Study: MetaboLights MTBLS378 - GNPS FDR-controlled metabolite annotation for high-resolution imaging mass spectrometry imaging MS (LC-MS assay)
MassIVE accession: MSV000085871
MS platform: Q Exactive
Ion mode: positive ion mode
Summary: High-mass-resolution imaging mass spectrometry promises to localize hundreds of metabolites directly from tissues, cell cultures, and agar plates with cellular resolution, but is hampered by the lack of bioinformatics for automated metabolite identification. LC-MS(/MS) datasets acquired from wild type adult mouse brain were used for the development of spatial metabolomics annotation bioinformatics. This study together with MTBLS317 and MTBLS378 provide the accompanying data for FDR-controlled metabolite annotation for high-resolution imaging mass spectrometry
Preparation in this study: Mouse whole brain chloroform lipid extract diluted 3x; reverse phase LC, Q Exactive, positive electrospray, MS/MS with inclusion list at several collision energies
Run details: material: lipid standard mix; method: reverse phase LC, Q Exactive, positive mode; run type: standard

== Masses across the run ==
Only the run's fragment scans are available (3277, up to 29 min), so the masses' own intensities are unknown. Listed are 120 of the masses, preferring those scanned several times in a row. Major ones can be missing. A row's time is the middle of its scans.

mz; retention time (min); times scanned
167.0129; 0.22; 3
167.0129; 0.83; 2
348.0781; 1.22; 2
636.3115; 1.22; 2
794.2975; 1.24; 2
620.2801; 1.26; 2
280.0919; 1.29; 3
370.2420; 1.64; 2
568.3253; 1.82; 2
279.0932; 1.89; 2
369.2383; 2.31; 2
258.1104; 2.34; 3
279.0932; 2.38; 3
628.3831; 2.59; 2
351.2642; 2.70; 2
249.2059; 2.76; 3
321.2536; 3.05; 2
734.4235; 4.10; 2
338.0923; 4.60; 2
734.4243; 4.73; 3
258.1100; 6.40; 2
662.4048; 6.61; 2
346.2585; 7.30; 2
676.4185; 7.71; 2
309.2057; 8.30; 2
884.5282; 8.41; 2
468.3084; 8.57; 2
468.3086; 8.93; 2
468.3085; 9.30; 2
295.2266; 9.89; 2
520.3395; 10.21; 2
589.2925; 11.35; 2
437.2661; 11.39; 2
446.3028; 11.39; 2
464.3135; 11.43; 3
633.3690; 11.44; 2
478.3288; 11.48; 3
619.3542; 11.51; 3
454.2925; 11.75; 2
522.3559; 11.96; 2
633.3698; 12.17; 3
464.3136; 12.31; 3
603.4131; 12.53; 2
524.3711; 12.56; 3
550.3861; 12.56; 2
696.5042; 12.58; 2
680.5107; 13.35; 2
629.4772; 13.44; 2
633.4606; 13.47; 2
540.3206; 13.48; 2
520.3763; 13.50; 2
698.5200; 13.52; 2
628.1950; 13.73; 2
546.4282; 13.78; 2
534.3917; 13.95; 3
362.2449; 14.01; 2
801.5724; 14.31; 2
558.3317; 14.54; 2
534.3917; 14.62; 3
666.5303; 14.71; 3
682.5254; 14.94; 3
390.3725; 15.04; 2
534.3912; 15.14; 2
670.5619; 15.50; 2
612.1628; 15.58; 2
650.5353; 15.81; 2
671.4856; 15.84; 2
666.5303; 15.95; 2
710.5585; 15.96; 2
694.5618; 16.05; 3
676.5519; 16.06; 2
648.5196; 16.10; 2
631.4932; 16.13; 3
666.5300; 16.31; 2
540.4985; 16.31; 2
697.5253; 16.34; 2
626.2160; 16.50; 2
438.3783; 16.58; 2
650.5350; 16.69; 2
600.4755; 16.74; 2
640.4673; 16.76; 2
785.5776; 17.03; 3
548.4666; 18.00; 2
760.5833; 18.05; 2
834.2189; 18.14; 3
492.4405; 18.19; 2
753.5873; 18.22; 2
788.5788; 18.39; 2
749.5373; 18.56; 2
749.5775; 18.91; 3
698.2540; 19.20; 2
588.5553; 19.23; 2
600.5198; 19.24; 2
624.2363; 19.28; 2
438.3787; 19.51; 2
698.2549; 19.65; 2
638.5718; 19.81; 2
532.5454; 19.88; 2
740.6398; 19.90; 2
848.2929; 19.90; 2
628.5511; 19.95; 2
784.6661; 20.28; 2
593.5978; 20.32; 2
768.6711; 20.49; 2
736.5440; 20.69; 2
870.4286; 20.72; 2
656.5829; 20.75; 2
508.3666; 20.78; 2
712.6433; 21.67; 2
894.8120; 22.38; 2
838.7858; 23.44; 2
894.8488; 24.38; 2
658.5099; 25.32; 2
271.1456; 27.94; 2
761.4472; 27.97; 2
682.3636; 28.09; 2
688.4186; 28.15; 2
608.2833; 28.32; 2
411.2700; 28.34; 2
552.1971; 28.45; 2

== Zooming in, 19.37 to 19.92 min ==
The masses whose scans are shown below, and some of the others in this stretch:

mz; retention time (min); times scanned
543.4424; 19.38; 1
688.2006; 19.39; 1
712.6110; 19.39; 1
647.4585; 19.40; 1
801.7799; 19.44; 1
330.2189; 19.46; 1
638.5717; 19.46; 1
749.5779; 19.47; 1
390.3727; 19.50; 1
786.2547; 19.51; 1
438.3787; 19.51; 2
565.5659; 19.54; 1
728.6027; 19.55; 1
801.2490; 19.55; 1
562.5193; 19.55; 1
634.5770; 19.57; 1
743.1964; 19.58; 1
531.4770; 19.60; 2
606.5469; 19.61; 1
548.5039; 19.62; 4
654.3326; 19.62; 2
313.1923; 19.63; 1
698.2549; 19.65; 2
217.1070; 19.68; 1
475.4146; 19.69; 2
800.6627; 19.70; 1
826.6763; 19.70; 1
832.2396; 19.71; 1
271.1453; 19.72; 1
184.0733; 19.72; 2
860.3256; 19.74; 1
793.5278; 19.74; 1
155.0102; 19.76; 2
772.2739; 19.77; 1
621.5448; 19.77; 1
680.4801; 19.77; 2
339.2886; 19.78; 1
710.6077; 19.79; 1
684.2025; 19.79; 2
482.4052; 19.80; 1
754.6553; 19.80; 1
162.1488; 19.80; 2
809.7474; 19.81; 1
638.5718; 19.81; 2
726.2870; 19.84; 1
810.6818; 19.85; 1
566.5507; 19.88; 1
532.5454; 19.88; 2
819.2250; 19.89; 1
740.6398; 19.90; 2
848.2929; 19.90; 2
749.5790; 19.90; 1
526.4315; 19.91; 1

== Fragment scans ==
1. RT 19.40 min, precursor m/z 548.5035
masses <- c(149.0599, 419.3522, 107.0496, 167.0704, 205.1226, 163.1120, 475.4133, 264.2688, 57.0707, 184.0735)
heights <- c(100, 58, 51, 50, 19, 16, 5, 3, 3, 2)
[M+NH4]+ of C35H62O3; probably Irganox 1076, CCCCCCCCCCCCCCCCCCOC(=O)CCc1cc(C(C)(C)C)c(O)c(C(C)(C)C)c1 or a near isomer.
Peak formulas, by exact mass: 107.0496: C7H7O+; 149.0599: C9H9O2+; 163.1120: C11H15O+; 167.0704: C9H11O3+; 205.1226: C13H17O2+; 419.3522: C27H47O3+

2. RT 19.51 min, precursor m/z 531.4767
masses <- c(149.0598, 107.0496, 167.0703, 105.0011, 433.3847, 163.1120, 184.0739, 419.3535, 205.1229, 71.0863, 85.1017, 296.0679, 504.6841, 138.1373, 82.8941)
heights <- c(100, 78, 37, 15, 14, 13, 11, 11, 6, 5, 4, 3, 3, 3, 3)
[M+H]+ of C35H62O3; probably Irganox 1076, CCCCCCCCCCCCCCCCCCOC(=O)CCc1cc(C(C)(C)C)c(O)c(C(C)(C)C)c1 or a near isomer.
Peak formulas, by exact mass: 71.0863: C5H11+; 107.0496: C7H7O+; 149.0598: C9H9O2+; 163.1120: C11H15O+; 167.0703: C9H11O3+; 205.1229: C13H17O2+; 419.3535: C27H47O3+; 433.3847: C32H49+

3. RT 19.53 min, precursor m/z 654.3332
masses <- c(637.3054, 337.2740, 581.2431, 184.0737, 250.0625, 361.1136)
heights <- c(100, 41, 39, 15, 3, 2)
Tentatively CC(C)(C)c1ccc(OP2(=O)OCC3(CO2)COP(=O)(Oc2ccc(C(C)(C)C)cc2C(C)(C)C)OC3)c(C(C)(C)C)c1 (C33H50O8P2, [M+NH4]+). A better scan would help confirm this.
Peak formulas, by exact mass: 337.2740: C21H37O3+; 581.2431: C29H43O8P2+ loss of C4H11N; 637.3054: C33H51O8P2+ loss of NH3
Structure candidates for C33H50O8P2 [M+NH4]+, most likely first: CC(C)(C)c1ccc(OP2(=O)OCC3(CO2)COP(=O)(Oc2ccc(C(C)(C)C)cc2C(C)(C)C)OC3)c(C(C)(C)C)c1: 0.60; something else: 0.40

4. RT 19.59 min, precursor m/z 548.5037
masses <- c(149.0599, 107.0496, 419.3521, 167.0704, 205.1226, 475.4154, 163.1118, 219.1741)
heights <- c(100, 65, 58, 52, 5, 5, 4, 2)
[M+NH4]+ of C35H62O3; probably Irganox 1076, CCCCCCCCCCCCCCCCCCOC(=O)CCc1cc(C(C)(C)C)c(O)c(C(C)(C)C)c1 or a near isomer.
Peak formulas, by exact mass: 107.0496: C7H7O+; 149.0599: C9H9O2+; 167.0704: C9H11O3+; 205.1226: C13H17O2+; 419.3521: C27H47O3+; 475.4154: C31H55O3+ loss of C4H11N

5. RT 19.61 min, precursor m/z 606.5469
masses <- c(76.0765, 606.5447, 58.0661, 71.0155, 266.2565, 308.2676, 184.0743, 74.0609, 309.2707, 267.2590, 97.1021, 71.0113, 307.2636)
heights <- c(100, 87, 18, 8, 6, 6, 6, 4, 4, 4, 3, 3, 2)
Small ions: 76.0765 C3H10NO+. Candidate ion formulas, none certain: C38H72NO4+, score 0.46.

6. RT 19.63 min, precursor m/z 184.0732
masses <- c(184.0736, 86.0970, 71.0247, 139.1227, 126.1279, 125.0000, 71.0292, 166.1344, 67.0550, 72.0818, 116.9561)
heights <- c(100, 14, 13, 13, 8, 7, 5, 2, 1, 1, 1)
Ion formula C5H15NO4P+; adduct and structure open. A better scan would help confirm this.

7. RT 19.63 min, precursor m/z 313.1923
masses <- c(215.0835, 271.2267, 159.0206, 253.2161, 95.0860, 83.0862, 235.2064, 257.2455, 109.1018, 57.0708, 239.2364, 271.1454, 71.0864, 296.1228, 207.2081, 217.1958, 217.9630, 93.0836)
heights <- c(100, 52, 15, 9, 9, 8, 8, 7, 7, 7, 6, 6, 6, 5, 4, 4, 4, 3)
Best ion formula, uncertain: C17H30O3P+. The call may need more than this one scan.
Peak formulas, by exact mass: 57.0708: C4H9+; 71.0864: C5H11+; 83.0862: C6H11+; 95.0860: C7H11+; 109.1018: C8H13+; 159.0206: C6H8O3P+; 215.0835: C10H16O3P+ loss of C7H14

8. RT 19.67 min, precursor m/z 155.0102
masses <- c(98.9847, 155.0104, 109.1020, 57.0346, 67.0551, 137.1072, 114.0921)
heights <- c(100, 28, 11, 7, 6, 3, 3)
Best ion formula, uncertain: C3H8O5P+. The call may need more than this one scan.
Peak formulas, by exact mass: 57.0346: C3H5O+ loss of H3PO4; 98.9847: H4O4P+ loss of C3H4O; 155.0104: C3H8O5P+ precursor
Structure candidates for C3H9O6P [M+H-H2O]+, most likely first: Glycerol 3-phosphate, O=P(O)(O)OCC(O)CO: 0.28; something else: 0.72

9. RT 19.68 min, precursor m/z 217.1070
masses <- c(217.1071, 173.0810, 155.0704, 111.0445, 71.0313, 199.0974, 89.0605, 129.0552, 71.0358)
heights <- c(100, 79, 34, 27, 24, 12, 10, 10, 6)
Tentatively Lactone G (AA-DEG), O=C1CCCCC(=O)OCCOCCO1 (C10H16O5, [M+H]+). A better scan would help confirm this.
Peak formulas, by exact mass: 89.0605: C4H9O2+; 111.0445: C6H7O2+; 129.0552: C6H9O3+ loss of C4H8O2; 155.0704: C8H11O3+ loss of C2H6O2; 173.0810: C8H13O4+ loss of C2H4O; 199.0974: C10H15O4+ loss of H2O; 217.1071: C10H17O5+ precursor
Structure candidates for C10H16O5 [M+H]+, most likely first: Lactone G (AA-DEG), O=C1CCCCC(=O)OCCOCCO1: 0.58; something else: 0.42

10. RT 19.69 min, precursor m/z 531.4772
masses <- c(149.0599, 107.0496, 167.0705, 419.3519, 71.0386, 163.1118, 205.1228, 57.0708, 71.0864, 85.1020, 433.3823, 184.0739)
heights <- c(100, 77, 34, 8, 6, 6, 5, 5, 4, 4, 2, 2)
[M+H]+ of C35H62O3; probably Irganox 1076, CCCCCCCCCCCCCCCCCCOC(=O)CCc1cc(C(C)(C)C)c(O)c(C(C)(C)C)c1 or a near isomer.
Peak formulas, by exact mass: 57.0708: C4H9+; 71.0864: C5H11+; 107.0496: C7H7O+; 149.0599: C9H9O2+; 163.1118: C11H15O+; 167.0705: C9H11O3+; 205.1228: C13H17O2+; 419.3519: C27H47O3+

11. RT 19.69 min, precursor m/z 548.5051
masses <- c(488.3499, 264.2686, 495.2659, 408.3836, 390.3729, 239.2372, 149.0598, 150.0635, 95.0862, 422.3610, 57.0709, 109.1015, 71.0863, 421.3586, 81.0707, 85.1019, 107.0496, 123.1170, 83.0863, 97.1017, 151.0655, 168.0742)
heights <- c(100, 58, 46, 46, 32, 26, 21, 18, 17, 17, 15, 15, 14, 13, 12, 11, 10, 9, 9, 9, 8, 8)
Ion formula C35H66NO3+; adduct and structure open. A better scan would help confirm this.
Peak formulas, by exact mass: 57.0709: C4H9+; 71.0863: C5H11+; 81.0707: C6H9+; 83.0863: C6H11+; 85.1019: C6H13+; 95.0862: C7H11+; 97.1017: C7H13+; 107.0496: C7H7O+; 109.1015: C8H13+; 123.1170: C9H15+; 149.0598: C9H9O2+; 239.2372: C16H31O+; 264.2686: C18H34N+; 390.3729: C26H48NO+; 408.3836: C26H50NO2+

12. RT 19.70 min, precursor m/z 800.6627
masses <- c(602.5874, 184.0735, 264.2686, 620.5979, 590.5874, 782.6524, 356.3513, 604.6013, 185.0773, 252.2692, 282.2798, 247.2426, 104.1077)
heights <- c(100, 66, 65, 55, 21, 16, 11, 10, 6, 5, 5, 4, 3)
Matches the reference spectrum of HexCer 40:1;O3: C46H89NO9, ion [M+H]+. Only the total of carbons and double bonds is known.
Peak formulas, by exact mass: 252.2692: C17H34N+; 264.2686: C18H34N+; 590.5874: C39H76NO2+; 602.5874: C40H76NO2+; 620.5979: C40H78NO3+

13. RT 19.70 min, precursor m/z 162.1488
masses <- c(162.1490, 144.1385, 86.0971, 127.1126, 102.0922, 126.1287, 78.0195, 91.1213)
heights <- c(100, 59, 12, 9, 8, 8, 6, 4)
Ion formula C8H20NO2+; adduct and structure open.
Peak formulas, by exact mass: 86.0971: C5H12N+ loss of C3H8O2; 102.0922: C5H12NO+ loss of C3H8O; 126.1287: C8H16N+ loss of 2 H2O; 127.1126: C8H15O+ loss of H2O + NH3; 144.1385: C8H18NO+ loss of H2O; 162.1490: C8H20NO2+ precursor

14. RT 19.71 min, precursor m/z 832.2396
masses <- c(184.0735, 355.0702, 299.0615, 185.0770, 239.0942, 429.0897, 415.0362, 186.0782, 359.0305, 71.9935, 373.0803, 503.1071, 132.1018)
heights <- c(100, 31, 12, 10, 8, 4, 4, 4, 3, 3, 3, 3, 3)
Reads as siloxane background ion.

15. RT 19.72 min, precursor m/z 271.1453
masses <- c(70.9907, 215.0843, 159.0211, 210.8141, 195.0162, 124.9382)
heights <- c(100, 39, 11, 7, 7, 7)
Best ion formula, uncertain: C14H24O3P+. Much of the strong signal is not assigned to this ion.

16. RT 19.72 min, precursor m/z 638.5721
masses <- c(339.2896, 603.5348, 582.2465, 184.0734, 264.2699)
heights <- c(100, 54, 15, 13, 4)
DG 18:1_18:1, C39H72O5, [M+NH4]+; diacylglycerol by its class-specific fragments.
Peak formulas, by exact mass: 264.2699: C18H34N+; 339.2896: C21H39O3+; 603.5348: C39H71O4+ loss of H2O + NH3

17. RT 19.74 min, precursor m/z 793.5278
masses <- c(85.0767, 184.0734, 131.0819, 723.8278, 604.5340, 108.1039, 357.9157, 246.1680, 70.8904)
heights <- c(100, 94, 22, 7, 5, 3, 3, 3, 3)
Small ions: 131.0819 C5H11N2O2+, 85.0767 C4H9N2+.

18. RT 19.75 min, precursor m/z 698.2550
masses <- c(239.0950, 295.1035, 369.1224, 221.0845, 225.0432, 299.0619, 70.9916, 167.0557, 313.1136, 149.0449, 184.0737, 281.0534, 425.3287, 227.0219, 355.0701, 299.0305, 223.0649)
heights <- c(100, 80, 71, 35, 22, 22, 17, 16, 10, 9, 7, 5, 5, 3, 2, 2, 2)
Reads as siloxane background ion. A better scan would help confirm this.

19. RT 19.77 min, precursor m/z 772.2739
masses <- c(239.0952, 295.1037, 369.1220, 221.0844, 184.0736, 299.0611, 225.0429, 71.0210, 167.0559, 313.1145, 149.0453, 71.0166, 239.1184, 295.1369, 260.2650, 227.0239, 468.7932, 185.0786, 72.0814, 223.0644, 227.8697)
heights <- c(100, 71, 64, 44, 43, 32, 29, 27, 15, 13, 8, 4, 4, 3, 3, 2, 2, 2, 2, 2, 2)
Reads as siloxane background ion.

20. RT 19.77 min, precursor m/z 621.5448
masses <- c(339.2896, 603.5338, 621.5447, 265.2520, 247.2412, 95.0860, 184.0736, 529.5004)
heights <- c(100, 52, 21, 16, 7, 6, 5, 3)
Elutes with scan 16, and the two masses fit one molecule, C39H72O5, as [M+NH4]+ there and [M+H]+ here. The ion is then C39H73O5+.
Peak formulas, by exact mass: 95.0860: C7H11+; 339.2896: C21H39O3+; 603.5338: C39H71O4+ loss of H2O; 621.5447: C39H73O5+ precursor

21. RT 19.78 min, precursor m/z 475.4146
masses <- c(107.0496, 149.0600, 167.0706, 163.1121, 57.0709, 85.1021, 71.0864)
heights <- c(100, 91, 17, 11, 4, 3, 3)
[M+H]+ of C31H54O3; probably octadecyl 3-(3-tert-butyl-4-hydroxyphenyl)propanoate, CCCCCCCCCCCCCCCCCCOC(=O)CCc1ccc(O)c(C(C)(C)C)c1 or a near isomer. Likely class: Fatty Acyls.
Peak formulas, by exact mass: 57.0709: C4H9+; 107.0496: C7H7O+; 149.0600: C9H9O2+; 163.1121: C11H15O+; 167.0706: C9H11O3+

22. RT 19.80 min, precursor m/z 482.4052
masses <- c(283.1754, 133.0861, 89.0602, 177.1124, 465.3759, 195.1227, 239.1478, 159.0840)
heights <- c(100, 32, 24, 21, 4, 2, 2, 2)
Likely formula C25H52O7 ([M+NH4]+, ion C25H56NO7+).
Peak formulas, by exact mass: 283.1754: C12H27O7+
Structure candidates for C25H52O7 [M+NH4]+, most likely first: CCCCCCCCCCCCCOCCOCCOCCOCCOCCOCCO: 0.15; CCCCCCCCCCCC(C)OCCOCCOCCOCCOCCOCCO (in silico): 0.08; something else: 0.77

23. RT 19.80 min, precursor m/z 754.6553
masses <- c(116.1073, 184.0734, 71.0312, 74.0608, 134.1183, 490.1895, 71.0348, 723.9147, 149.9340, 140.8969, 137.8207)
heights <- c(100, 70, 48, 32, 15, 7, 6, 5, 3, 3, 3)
Small ions: 134.1183 C6H16NO2+, 116.1073 C6H14NO+, 74.0608 C3H8NO+.

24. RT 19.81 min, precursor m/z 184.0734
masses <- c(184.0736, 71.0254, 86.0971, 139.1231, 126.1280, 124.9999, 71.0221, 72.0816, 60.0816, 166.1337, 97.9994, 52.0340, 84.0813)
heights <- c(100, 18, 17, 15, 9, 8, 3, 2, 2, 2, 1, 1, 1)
Ion formula C5H15NO4P+; adduct and structure open.

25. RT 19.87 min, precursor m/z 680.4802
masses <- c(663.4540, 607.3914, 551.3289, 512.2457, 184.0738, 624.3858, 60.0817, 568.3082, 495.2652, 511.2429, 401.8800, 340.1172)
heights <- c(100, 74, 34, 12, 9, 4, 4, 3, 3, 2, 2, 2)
Tentatively Tris(2,4-di-tert-butylphenyl)phosphate, CC(C)(C)c1ccc(OP(=O)(Oc2ccc(C(C)(C)C)cc2C(C)(C)C)Oc2ccc(C(C)(C)C)cc2C(C)(C)C)c(C(C)(C)C)c1 (C42H63O4P, [M+NH4]+). Likely class: Organic phosphoric acids and derivatives. A better scan would help confirm this.
Peak formulas, by exact mass: 551.3289: C34H48O4P+; 607.3914: C38H56O4P+ loss of C4H11N; 663.4540: C42H64O4P+ loss of NH3
Structure candidates for C42H63O4P [M+NH4]+, most likely first: Tris(2,4-di-tert-butylphenyl)phosphate, CC(C)(C)c1ccc(OP(=O)(Oc2ccc(C(C)(C)C)cc2C(C)(C)C)Oc2ccc(C(C)(C)C)cc2C(C)(C)C)c(C(C)(C)C)c1: 0.68; tris(3,5-ditert-butylphenyl) phosphate, CC(C)(C)c1cc(OP(=O)(Oc2cc(C(C)(C)C)cc(C(C)(C)C)c2)Oc2cc(C(C)(C)C)cc(C(C)(C)C)c2)cc(C(C)(C)C)c1: 0.03; something else: 0.29

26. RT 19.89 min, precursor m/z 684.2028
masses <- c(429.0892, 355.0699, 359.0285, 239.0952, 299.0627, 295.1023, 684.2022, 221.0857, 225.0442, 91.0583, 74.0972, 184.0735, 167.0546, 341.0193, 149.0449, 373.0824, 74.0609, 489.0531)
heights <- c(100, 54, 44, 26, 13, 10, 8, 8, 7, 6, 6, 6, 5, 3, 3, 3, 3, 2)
Reads as siloxane background ion.

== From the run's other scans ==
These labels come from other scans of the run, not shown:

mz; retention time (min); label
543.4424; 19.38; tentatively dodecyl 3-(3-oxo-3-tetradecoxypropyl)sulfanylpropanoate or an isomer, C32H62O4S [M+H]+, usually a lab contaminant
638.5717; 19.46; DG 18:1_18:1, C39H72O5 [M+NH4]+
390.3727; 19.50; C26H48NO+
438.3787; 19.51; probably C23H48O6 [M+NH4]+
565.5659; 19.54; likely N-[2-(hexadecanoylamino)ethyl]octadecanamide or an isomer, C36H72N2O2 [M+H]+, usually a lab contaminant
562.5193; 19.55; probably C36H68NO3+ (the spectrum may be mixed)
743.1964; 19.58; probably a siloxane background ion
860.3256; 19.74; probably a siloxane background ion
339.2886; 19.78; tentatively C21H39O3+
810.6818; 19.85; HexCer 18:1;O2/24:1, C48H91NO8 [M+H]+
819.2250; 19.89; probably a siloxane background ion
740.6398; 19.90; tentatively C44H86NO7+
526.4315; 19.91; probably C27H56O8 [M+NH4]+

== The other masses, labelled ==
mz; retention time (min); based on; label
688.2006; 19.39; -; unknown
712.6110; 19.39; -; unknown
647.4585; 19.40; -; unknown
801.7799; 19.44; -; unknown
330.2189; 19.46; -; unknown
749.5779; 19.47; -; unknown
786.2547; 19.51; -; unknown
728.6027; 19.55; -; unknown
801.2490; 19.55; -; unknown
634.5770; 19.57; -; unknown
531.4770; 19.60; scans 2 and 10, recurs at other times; likely Irganox 1076 or an isomer, C35H62O3 [M+H]+, usually a lab contaminant (perhaps background, or a peak's tail)
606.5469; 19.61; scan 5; unknown
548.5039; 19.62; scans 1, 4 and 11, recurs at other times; likely Irganox 1076 or an isomer, C35H62O3 [M+NH4]+, usually a lab contaminant (perhaps background, or a peak's tail)
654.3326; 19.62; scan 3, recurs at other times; tentatively CC(C)(C)c1ccc(OP2(=O)OCC3(CO2)COP(=O)(Oc2ccc(C(C)(C)C)cc2C(C)(C)C)OC3)c(C(C)(C)C)c1, C33H50O8P2 [M+NH4]+, usually a lab contaminant (perhaps background, or a peak's tail)
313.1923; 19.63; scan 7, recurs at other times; tentatively C17H30O3P+ (perhaps background, or a peak's tail)
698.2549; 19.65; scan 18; probably a siloxane background ion
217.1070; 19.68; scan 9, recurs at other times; tentatively Lactone G (AA-DEG), C10H16O5 [M+H]+, usually a lab contaminant (perhaps background, or a peak's tail)
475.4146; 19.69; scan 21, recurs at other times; likely octadecyl 3-(3-tert-butyl-4-hydroxyphenyl)propanoate or an isomer, C31H54O3 [M+H]+, usually a lab contaminant (perhaps background, or a peak's tail)
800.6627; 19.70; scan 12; putatively HexCer 40:1;O3, C46H89NO9 [M+H]+
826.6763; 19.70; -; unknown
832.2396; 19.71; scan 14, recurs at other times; probably a siloxane background ion (perhaps background, or a peak's tail)
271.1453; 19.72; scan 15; tentatively C14H24O3P+ (the spectrum may be mixed)
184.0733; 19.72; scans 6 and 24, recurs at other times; probably C5H15NO4P+ (perhaps background, or a peak's tail)
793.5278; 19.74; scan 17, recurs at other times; unknown (perhaps background, or a peak's tail)
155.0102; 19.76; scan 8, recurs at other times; tentatively C3H8O5P+ (perhaps background, or a peak's tail)
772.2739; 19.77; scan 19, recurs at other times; probably a siloxane background ion (perhaps background, or a peak's tail)
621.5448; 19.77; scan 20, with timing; probably [M+H]+ of the molecule that gives 638.5718 (DG 18:1_18:1)
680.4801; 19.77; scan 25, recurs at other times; tentatively Tris(2,4-di-tert-butylphenyl)phosphate, C42H63O4P [M+NH4]+, usually a lab contaminant (perhaps background, or a peak's tail)
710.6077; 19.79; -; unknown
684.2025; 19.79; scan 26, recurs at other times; probably a siloxane background ion (perhaps background, or a peak's tail)
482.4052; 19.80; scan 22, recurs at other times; probably C25H52O7 [M+NH4]+ (perhaps background, or a peak's tail)
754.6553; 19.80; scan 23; unknown
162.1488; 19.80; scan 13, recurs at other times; C8H20NO2+ (perhaps background, or a peak's tail)
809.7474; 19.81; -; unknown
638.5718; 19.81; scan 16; DG 18:1_18:1, C39H72O5 [M+NH4]+
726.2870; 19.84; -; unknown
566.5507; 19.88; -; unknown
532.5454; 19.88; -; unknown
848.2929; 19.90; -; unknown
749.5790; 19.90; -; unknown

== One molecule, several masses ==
- At 19.81 min, 2 masses probably come from one molecule, DG 18:1_18:1 (C39H72O5): 638.5718 [M+NH4]+ and 621.5448 [M+H]+.